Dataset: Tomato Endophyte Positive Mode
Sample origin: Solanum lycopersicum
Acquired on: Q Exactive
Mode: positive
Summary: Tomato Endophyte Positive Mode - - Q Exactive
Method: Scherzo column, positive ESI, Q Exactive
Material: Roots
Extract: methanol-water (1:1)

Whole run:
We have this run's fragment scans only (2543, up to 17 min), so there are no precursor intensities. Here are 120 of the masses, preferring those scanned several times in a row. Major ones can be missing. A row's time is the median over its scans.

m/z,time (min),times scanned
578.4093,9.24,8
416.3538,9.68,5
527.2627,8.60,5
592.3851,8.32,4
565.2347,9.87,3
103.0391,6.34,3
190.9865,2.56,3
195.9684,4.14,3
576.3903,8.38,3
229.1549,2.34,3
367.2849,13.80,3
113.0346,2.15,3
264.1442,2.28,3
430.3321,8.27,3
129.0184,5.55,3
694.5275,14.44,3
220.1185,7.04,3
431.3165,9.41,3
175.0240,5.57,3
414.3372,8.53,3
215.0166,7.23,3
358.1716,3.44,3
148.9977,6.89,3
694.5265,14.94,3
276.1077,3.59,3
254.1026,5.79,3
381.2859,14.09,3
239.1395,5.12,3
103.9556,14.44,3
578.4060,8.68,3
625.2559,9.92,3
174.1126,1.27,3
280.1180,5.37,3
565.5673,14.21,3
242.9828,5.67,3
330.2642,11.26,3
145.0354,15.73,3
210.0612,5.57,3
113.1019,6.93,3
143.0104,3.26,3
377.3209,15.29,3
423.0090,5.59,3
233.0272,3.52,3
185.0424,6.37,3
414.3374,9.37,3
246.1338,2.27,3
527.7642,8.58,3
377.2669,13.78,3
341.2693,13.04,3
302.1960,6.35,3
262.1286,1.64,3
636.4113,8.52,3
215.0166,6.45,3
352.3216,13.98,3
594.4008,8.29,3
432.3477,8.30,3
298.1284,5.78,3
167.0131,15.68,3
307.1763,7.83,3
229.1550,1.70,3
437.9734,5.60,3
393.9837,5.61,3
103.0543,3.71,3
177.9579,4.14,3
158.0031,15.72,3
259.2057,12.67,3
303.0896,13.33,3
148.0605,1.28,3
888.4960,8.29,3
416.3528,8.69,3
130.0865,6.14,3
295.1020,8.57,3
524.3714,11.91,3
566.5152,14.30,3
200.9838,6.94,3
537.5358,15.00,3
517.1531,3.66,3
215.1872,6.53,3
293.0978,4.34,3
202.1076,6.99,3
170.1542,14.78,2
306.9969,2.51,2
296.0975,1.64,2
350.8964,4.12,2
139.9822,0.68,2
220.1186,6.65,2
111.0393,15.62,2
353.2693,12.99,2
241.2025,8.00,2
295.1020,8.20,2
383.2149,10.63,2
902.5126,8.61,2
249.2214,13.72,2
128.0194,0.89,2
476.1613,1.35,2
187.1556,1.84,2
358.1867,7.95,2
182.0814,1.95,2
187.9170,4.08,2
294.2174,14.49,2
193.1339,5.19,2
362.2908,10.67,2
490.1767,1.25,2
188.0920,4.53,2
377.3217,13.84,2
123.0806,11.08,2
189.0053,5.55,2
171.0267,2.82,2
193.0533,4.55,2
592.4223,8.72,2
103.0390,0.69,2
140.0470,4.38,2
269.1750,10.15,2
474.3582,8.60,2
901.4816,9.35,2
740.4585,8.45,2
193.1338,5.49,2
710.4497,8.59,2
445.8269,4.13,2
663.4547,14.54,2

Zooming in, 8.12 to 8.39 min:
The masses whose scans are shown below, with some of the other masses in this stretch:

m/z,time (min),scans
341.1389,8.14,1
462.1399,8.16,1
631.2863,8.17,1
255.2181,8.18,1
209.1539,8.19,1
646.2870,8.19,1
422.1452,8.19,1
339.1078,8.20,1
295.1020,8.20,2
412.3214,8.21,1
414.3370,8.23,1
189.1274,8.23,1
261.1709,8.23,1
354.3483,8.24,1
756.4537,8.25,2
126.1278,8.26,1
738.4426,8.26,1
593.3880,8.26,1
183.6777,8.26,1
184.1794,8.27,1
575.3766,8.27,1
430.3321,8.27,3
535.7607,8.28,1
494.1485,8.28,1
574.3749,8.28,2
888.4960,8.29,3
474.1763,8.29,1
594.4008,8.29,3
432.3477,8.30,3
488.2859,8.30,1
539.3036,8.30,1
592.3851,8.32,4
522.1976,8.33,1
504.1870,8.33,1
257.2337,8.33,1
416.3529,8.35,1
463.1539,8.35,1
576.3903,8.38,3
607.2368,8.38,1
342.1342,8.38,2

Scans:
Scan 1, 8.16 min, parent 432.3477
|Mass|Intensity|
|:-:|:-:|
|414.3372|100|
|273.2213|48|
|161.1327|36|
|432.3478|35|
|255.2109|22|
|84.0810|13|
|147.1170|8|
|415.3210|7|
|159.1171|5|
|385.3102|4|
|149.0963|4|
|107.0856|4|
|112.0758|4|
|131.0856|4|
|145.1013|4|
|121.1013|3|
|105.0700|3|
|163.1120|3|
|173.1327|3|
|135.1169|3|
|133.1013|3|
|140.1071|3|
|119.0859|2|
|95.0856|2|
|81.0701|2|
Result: C27H46NO3+; most likely C27H45NO3 as [M+H]+. No structure assigned. (p = 0.98). Likely class: Steroids and steroid derivatives.
Ranked candidates for C27H45NO3 [M+H]+: 0.10 CC1CNC2(OC3CC4C5CCC6CC(O)CCC6(C)C5CCC4(C)C3C2C)C(O)C1 | 0.90 something else
Assigned peaks: 84.0810 C5H10N+ | 147.1170 C11H15+ | 149.0963 C10H13O+ | 159.1171 C12H15+ | 161.1327 C12H17+ | 255.2109 C19H27+ | 273.2213 C19H29O+ | 385.3102 C26H41O2+ (CH5NO lost) | 414.3372 C27H44NO2+ (H2O lost) | 415.3210 C27H43O3+ (NH3 lost) | 432.3478 C27H46NO3+ precursor

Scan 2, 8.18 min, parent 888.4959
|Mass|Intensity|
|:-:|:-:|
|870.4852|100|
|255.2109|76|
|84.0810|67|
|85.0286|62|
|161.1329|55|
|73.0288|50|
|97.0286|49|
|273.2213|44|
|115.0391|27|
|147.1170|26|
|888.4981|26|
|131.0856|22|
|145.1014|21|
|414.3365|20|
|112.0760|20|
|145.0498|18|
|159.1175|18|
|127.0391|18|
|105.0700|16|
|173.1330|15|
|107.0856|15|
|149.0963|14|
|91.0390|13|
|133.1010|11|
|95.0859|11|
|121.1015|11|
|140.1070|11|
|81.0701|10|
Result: C44H74NO17+; most likely C44H73NO17 as [M+H]+. No structure assigned. (p = 0.99). Likely class: Steroids and steroid derivatives.
Assigned peaks: 73.0288 C3H5O2+ | 81.0701 C6H9+ | 84.0810 C5H10N+ | 85.0286 C4H5O2+ | 91.0390 C3H7O3+ | 95.0859 C7H11+ | 97.0286 C5H5O2+ | 105.0700 C8H9+ | 107.0856 C8H11+ | 112.0760 C6H10NO+ | 115.0391 C5H7O3+ | 121.1015 C9H13+ | 127.0391 C6H7O3+ | 131.0856 C10H11+ | 133.1010 C10H13+ | 140.1070 C8H14NO+ | 145.0498 C6H9O4+ | 145.1014 C11H13+ | 147.1170 C11H15+ | 149.0963 C10H13O+ | 159.1175 C12H15+ | 161.1329 C12H17+ | 173.1330 C13H17+ | 255.2109 C19H27+ | 273.2213 C19H29O+ | 414.3365 C27H44NO2+ | 870.4852 C44H72NO16+ (H2O lost) | 888.4981 C44H74NO17+ precursor

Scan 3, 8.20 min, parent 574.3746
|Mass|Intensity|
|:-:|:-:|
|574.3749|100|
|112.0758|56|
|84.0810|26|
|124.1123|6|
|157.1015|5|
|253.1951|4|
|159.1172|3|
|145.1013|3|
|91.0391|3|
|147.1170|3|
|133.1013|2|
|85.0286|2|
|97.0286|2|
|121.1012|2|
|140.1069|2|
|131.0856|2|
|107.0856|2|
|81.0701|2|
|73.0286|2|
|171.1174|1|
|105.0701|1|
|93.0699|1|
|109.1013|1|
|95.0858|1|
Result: Ion formula C33H52NO7+; adduct and structure open. (p = 0.93).
Assigned peaks: 84.0810 C5H10N+ | 85.0286 C4H5O2+ | 91.0391 C3H7O3+ | 97.0286 C5H5O2+ | 112.0758 C6H10NO+ | 124.1123 C8H14N+ | 133.1013 C10H13+ | 145.1013 C11H13+ | 147.1170 C11H15+ | 157.1015 C12H13+ | 159.1172 C12H15+ | 253.1951 C19H25+ | 574.3749 C33H52NO7+ precursor

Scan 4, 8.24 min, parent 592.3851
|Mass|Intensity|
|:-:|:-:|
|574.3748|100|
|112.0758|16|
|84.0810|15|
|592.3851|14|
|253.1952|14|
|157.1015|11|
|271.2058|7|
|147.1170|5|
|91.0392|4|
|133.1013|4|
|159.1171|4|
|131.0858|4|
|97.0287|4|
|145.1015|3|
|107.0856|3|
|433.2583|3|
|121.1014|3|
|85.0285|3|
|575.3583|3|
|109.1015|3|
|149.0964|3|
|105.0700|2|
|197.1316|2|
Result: C33H54NO8+; most likely C33H53NO8 as [M+H]+. No structure assigned. (p = 0.99). Likely class: Steroids and steroid derivatives.
Ranked candidates for C33H53NO8 [M+H]+: 0.15 CC1CNC2(OC3CC4C5CC=C6CC(OC7OC(CO)C(O)C(O)C7O)CCC6(C)C5CCC4(C)C3C2C)C(O)C1 (in silico) | 0.85 something else
Assigned peaks: 84.0810 C5H10N+ | 91.0392 C3H7O3+ | 112.0758 C6H10NO+ | 133.1013 C10H13+ | 147.1170 C11H15+ | 157.1015 C12H13+ | 159.1171 C12H15+ | 253.1952 C19H25+ | 271.2058 C19H27O+ | 574.3748 C33H52NO7+ (H2O lost) | 592.3851 C33H54NO8+ precursor

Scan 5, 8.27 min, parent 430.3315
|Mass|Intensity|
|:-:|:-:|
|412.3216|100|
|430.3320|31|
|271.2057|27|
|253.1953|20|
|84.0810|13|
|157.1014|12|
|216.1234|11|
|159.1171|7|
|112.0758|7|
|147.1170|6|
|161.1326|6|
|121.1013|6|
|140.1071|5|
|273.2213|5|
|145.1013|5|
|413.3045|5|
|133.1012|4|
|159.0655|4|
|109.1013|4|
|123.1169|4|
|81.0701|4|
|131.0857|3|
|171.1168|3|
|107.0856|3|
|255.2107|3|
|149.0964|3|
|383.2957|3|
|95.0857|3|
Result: Ion formula C27H44NO3+; adduct and structure open. (p = 1.00).
Assigned peaks: 84.0810 C5H10N+ | 112.0758 C6H10NO+ | 121.1013 C9H13+ | 133.1012 C10H13+ | 140.1071 C8H14NO+ | 145.1013 C11H13+ | 147.1170 C11H15+ | 157.1014 C12H13+ | 159.1171 C12H15+ | 161.1326 C12H17+ | 253.1953 C19H25+ | 271.2057 C19H27O+ | 273.2213 C19H29O+ | 412.3216 C27H42NO2+ (H2O lost) | 413.3045 C27H41O3+ (NH3 lost) | 430.3320 C27H44NO3+ precursor

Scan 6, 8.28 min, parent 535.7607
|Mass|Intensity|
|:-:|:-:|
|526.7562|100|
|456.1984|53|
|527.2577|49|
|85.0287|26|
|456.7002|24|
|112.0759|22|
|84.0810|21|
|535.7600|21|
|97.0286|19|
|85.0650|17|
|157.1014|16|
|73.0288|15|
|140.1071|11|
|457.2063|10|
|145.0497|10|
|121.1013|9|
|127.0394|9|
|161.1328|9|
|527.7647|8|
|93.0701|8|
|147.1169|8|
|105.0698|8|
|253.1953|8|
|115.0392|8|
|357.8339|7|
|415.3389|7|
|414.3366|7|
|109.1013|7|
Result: Low-mass fragments fit 161.1328 C12H17+, 157.1014 C12H13+, 147.1169 C11H15+, 140.1071 C8H14NO+, 127.0394 C6H7O3+, 121.1013 C9H13+, 115.0392 C5H7O3+, 112.0759 C6H10NO+, 109.1013 C8H13+, 105.0698 C8H9+, 97.0286 C5H5O2+, 93.0701 C7H9+, 85.0650 C5H9O+, 85.0287 C4H5O2+, 84.0810 C5H10N+, 73.0288 C3H5O2+. Often a marker: 84.0810 (lysine or pipecolate immonium); isomers are possible.

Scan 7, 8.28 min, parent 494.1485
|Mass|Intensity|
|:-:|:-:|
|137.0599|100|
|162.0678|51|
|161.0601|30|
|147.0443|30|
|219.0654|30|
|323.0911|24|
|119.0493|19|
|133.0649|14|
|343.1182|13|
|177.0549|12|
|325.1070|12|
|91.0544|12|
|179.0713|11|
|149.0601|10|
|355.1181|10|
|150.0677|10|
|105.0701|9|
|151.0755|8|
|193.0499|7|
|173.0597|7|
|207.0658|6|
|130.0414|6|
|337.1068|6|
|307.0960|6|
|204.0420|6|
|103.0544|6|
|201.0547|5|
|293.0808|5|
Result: Ion formula probably C23H28NO9S+. (p = 0.78).
Assigned peaks: 91.0544 C7H7+ | 103.0544 C8H7+ | 105.0701 C8H9+ | 119.0493 C8H7O+ | 133.0649 C9H9O+ | 137.0599 C8H9O2+ | 147.0443 C9H7O2+ | 149.0601 C9H9O2+ | 151.0755 C9H11O2+ | 161.0601 C10H9O2+ | 162.0678 C10H10O2+• | 173.0597 C11H9O2+ | 177.0549 C10H9O3+ | 179.0713 C10H11O3+ | 193.0499 C10H9O4+ | 201.0547 C12H9O3+ | 207.0658 C11H11O4+ | 219.0654 C12H11O4+ | 293.0808 C18H13O4+ | 307.0960 C19H15O4+ | 323.0911 C19H15O5+ | 325.1070 C19H17O5+ | 337.1068 C20H17O5+ | 343.1182 C19H19O6+ | 355.1181 C20H19O6+

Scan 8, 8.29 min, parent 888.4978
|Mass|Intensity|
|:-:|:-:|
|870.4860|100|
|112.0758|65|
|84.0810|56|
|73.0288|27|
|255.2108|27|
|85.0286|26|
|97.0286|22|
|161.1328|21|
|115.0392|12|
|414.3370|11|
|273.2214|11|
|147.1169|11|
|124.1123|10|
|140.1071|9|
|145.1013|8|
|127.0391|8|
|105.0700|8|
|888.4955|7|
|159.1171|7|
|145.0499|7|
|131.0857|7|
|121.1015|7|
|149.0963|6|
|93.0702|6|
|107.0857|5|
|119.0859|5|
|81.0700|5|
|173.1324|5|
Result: C44H74NO17+; most likely C44H73NO17 as [M+H]+. No structure assigned. (p = 0.99). Likely class: Steroids and steroid derivatives.
Assigned peaks: 73.0288 C3H5O2+ | 81.0700 C6H9+ | 84.0810 C5H10N+ | 85.0286 C4H5O2+ | 93.0702 C7H9+ | 97.0286 C5H5O2+ | 105.0700 C8H9+ | 107.0857 C8H11+ | 112.0758 C6H10NO+ | 115.0392 C5H7O3+ | 119.0859 C9H11+ | 121.1015 C9H13+ | 124.1123 C8H14N+ | 127.0391 C6H7O3+ | 131.0857 C10H11+ | 140.1071 C8H14NO+ | 145.0499 C6H9O4+ | 145.1013 C11H13+ | 147.1169 C11H15+ | 149.0963 C10H13O+ | 159.1171 C12H15+ | 161.1328 C12H17+ | 173.1324 C13H17+ | 255.2108 C19H27+ | 273.2214 C19H29O+ | 414.3370 C27H44NO2+ | 870.4860 C44H72NO16+ (H2O lost) | 888.4955 C44H74NO17+ precursor

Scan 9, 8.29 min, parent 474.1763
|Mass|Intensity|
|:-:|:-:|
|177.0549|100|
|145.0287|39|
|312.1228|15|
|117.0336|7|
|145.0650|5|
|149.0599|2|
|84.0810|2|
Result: Ion formula probably C24H28NO9+. (p = 0.88).
Assigned peaks: 117.0336 C8H5O+ | 145.0287 C9H5O2+ | 145.0650 C10H9O+ | 177.0549 C10H9O3+ | 312.1228 C18H18NO4+

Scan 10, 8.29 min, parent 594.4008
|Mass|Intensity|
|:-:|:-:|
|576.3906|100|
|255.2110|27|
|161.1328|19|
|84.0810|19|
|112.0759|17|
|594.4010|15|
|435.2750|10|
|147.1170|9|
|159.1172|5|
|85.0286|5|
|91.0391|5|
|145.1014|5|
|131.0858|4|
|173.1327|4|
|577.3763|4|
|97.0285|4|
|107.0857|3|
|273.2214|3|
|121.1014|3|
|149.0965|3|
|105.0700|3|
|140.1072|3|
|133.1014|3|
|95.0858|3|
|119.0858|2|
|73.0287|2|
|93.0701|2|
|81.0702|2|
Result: C33H56NO8+; most likely C33H55NO8 as [M+H]+. No structure assigned. (p = 0.97). Likely class: Steroids and steroid derivatives.
Ranked candidates for C33H55NO8 [M+H]+: 0.12 CC1CNC2(OC3CC4C5CCC6CC(OC7OC(CO)C(O)C(O)C7O)CCC6(C)C5CCC4(C)C3C2C)C(O)C1 (in silico) | 0.88 something else
Assigned peaks: 84.0810 C5H10N+ | 85.0286 C4H5O2+ | 91.0391 C3H7O3+ | 112.0759 C6H10NO+ | 131.0858 C10H11+ | 145.1014 C11H13+ | 147.1170 C11H15+ | 159.1172 C12H15+ | 161.1328 C12H17+ | 173.1327 C13H17+ | 255.2110 C19H27+ | 435.2750 C25H39O6+ | 576.3906 C33H54NO7+ (H2O lost) | 594.4010 C33H56NO8+ precursor

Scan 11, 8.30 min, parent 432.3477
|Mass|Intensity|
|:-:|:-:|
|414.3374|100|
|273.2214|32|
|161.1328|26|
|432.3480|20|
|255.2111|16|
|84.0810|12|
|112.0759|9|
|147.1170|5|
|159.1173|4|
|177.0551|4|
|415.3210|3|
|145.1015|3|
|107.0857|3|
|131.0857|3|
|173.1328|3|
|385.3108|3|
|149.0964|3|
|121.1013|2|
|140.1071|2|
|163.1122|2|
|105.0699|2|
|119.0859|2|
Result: C27H46NO3+; most likely C27H45NO3 as [M+H]+. No structure assigned. (p = 0.98). Likely class: Steroids and steroid derivatives.
Ranked candidates for C27H45NO3 [M+H]+: 0.10 CC1CNC2(OC3CC4C5CCC6CC(O)CCC6(C)C5CCC4(C)C3C2C)C(O)C1 | 0.90 something else
Assigned peaks: 84.0810 C5H10N+ | 112.0759 C6H10NO+ | 147.1170 C11H15+ | 159.1173 C12H15+ | 161.1328 C12H17+ | 255.2111 C19H27+ | 273.2214 C19H29O+ | 414.3374 C27H44NO2+ (H2O lost) | 432.3480 C27H46NO3+ precursor

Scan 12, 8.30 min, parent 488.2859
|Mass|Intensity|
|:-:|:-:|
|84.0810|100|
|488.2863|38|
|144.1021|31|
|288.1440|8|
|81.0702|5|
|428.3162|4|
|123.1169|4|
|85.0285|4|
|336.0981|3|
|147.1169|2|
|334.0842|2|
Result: Ranked ion formulas (unconfirmed): C24H42NO9+, score 0.67. Assuming C24H42NO9+: fragments: 288.1440 C13H22NO6+, 123.1169 C9H15+, 81.0702 C6H9+.

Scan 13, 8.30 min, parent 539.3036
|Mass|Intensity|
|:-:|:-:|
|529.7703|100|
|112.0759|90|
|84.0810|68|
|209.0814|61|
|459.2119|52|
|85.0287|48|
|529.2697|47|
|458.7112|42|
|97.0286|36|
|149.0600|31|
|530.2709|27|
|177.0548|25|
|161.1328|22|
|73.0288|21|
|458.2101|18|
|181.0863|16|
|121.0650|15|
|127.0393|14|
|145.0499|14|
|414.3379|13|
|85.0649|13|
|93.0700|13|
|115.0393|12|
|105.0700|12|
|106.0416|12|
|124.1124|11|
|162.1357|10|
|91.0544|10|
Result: Low-mass fragments fit 161.1328 C12H17+, 145.0499 C6H9O4+, 127.0393 C6H7O3+, 124.1124 C8H14N+, 121.0650 C8H9O+, 115.0393 C5H7O3+, 112.0759 C6H10NO+, 105.0700 C8H9+, 97.0286 C5H5O2+, 93.0700 C7H9+, 91.0544 C7H7+, 85.0649 C5H9O+, 85.0287 C4H5O2+, 84.0810 C5H10N+, 73.0288 C3H5O2+. Often a marker: 84.0810 (lysine or pipecolate immonium); isomers are possible.

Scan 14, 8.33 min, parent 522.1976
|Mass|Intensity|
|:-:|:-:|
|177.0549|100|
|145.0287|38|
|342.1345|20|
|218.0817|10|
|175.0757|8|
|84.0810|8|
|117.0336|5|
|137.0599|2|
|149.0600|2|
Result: C25H32NO11+; most likely C25H31NO11 as [M+H]+. No structure assigned. (p = 0.95).
Ranked candidates for C25H31NO11 [M+H]+: 0.12 COc1cc(C=CC(=O)NCC(OC2OC(CO)C(O)C(O)C2O)c2ccc(O)c(OC)c2)ccc1O (in silico) | 0.88 something else
Assigned peaks: 84.0810 C5H10N+ | 117.0336 C8H5O+ | 145.0287 C9H5O2+ | 175.0757 C11H11O2+ | 177.0549 C10H9O3+ | 218.0817 C12H12NO3+ | 342.1345 C19H20NO5+

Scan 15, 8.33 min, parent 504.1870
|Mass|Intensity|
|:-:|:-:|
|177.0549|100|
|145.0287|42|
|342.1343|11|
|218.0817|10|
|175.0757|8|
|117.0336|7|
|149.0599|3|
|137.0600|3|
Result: Ion formula probably C25H30NO10+. (p = 0.89).
Assigned peaks: 117.0336 C8H5O+ | 145.0287 C9H5O2+ | 175.0757 C11H11O2+ | 177.0549 C10H9O3+ | 218.0817 C12H12NO3+ | 342.1343 C19H20NO5+

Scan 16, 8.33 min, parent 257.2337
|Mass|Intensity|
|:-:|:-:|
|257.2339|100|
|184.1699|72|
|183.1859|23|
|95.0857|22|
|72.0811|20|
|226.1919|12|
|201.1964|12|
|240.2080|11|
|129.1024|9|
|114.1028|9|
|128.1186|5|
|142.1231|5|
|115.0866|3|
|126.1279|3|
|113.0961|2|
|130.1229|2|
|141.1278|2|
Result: C13H29N4O+; most likely C13H28N4O as [M+H]+. No structure assigned. (p = 0.83).
Assigned peaks: 72.0811 C4H10N+ | 95.0857 C7H11+ | 114.1028 C5H12N3+ | 115.0866 C5H11N2O+ | 128.1186 C6H14N3+ | 129.1024 C6H13N2O+ | 142.1231 C8H16NO+ | 183.1859 C11H23N2+ (C2H6N2O lost) | 184.1699 C11H22NO+ (C2H7N3 lost) | 201.1964 C11H25N2O+ (C2H4N2 lost) | 226.1919 C12H24N3O+ (CH5N lost) | 240.2080 C13H26N3O+ (NH3 lost) | 257.2339 C13H29N4O+ precursor

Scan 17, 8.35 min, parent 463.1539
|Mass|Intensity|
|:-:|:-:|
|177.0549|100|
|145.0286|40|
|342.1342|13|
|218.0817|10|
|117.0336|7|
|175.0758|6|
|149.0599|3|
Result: C22H27N2O7S+; most likely C22H26N2O7S as [M+H]+. No structure assigned. (p = 0.93). Likely class: Carboxylic acids and derivatives.
Ranked candidates for C22H26N2O7S [M+H]+: 0.14 COc1cc(C=CC(=O)NCC(SCC(N)C(=O)O)c2ccc(O)c(OC)c2)ccc1O (in silico) | 0.86 something else
Assigned peaks: 117.0336 C8H5O+ | 145.0286 C9H5O2+ | 175.0758 C11H11O2+ | 177.0549 C10H9O3+ | 218.0817 C12H12NO3+ | 342.1342 C19H20NO5+

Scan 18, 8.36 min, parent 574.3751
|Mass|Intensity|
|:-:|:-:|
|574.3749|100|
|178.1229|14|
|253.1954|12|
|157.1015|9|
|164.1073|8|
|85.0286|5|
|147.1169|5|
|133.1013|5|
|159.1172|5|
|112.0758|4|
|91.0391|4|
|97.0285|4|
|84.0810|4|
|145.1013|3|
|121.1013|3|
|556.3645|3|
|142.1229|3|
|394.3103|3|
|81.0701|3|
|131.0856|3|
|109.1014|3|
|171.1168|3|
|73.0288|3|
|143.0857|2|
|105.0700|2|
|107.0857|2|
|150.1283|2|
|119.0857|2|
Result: Elutes with scan 4, and the two masses fit one molecule, C33H53NO8, as [M+H]+ there and [M+H-H2O]+ here. That would make the ion C33H52NO7+.
Assigned peaks: 73.0288 C3H5O2+ | 81.0701 C6H9+ | 84.0810 C5H10N+ | 85.0286 C4H5O2+ | 91.0391 C3H7O3+ | 97.0285 C5H5O2+ | 105.0700 C8H9+ | 107.0857 C8H11+ | 109.1014 C8H13+ | 112.0758 C6H10NO+ | 119.0857 C9H11+ | 121.1013 C9H13+ | 131.0856 C10H11+ | 133.1013 C10H13+ | 142.1229 C8H16NO+ | 143.0857 C11H11+ | 145.1013 C11H13+ | 147.1169 C11H15+ | 150.1283 C10H16N+ | 157.1015 C12H13+ | 159.1172 C12H15+ | 164.1073 C10H14NO+ | 171.1168 C13H15+ | 178.1229 C11H16NO+ | 253.1954 C19H25+ | 394.3103 C27H40NO+ | 556.3645 C33H50NO6+ (H2O lost) | 574.3749 C33H52NO7+ precursor

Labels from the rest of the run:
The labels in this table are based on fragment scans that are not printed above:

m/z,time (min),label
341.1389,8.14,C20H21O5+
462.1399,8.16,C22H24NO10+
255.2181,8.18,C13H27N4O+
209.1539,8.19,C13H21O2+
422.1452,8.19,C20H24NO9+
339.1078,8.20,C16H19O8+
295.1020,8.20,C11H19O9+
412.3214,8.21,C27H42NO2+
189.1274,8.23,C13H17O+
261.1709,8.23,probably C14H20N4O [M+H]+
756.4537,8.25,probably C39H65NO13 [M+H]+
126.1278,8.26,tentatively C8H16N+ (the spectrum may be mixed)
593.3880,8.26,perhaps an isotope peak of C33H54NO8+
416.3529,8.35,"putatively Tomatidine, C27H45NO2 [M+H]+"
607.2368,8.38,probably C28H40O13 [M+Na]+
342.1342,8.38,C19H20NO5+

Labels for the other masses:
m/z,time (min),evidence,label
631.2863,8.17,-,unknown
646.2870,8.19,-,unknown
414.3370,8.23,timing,probably [M+H-H2O]+ of the molecule that gives 432.3477 (C27H45NO3)
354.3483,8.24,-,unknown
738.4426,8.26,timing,probably [M+H-H2O]+ of the molecule that gives 756.4537 (C39H65NO13)
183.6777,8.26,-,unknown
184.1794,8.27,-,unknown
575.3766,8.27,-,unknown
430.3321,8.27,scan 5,C27H44NO3+
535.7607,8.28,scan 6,unknown
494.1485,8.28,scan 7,tentatively C23H28NO9S+
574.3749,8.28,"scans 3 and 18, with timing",probably [M+H-H2O]+ of the molecule that gives 592.3851 (C33H53NO8)
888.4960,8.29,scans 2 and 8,probably C44H73NO17 [M+H]+
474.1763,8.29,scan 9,tentatively C24H28NO9+
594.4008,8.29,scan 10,probably C33H55NO8 [M+H]+
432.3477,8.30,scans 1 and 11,probably C27H45NO3 [M+H]+
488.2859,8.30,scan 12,unknown
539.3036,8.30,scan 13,unknown
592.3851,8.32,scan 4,probably C33H53NO8 [M+H]+
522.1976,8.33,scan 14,probably C25H31NO11 [M+H]+
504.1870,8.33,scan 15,tentatively C25H30NO10+
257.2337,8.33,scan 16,probably C13H28N4O [M+H]+
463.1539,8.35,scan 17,probably C22H26N2O7S [M+H]+
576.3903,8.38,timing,probably [M+H-H2O]+ of the molecule that gives 594.4008 (C33H55NO8)

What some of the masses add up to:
- At 8.25 min, 2 masses probably come from one molecule, C39H65NO13: 756.4537 [M+H]+ and 738.4426 [M+H-H2O]+.
- At 8.29 min, 2 masses probably come from one molecule, C33H55NO8: 594.4008 [M+H]+ and 576.3903 [M+H-H2O]+.
- At 8.30 min, 2 masses probably come from one molecule, C27H45NO3: 432.3477 [M+H]+ and 414.3370 [M+H-H2O]+.
- At 8.32 min, 2 masses probably come from one molecule, C33H53NO8: 592.3851 [M+H]+ and 574.3749 [M+H-H2O]+.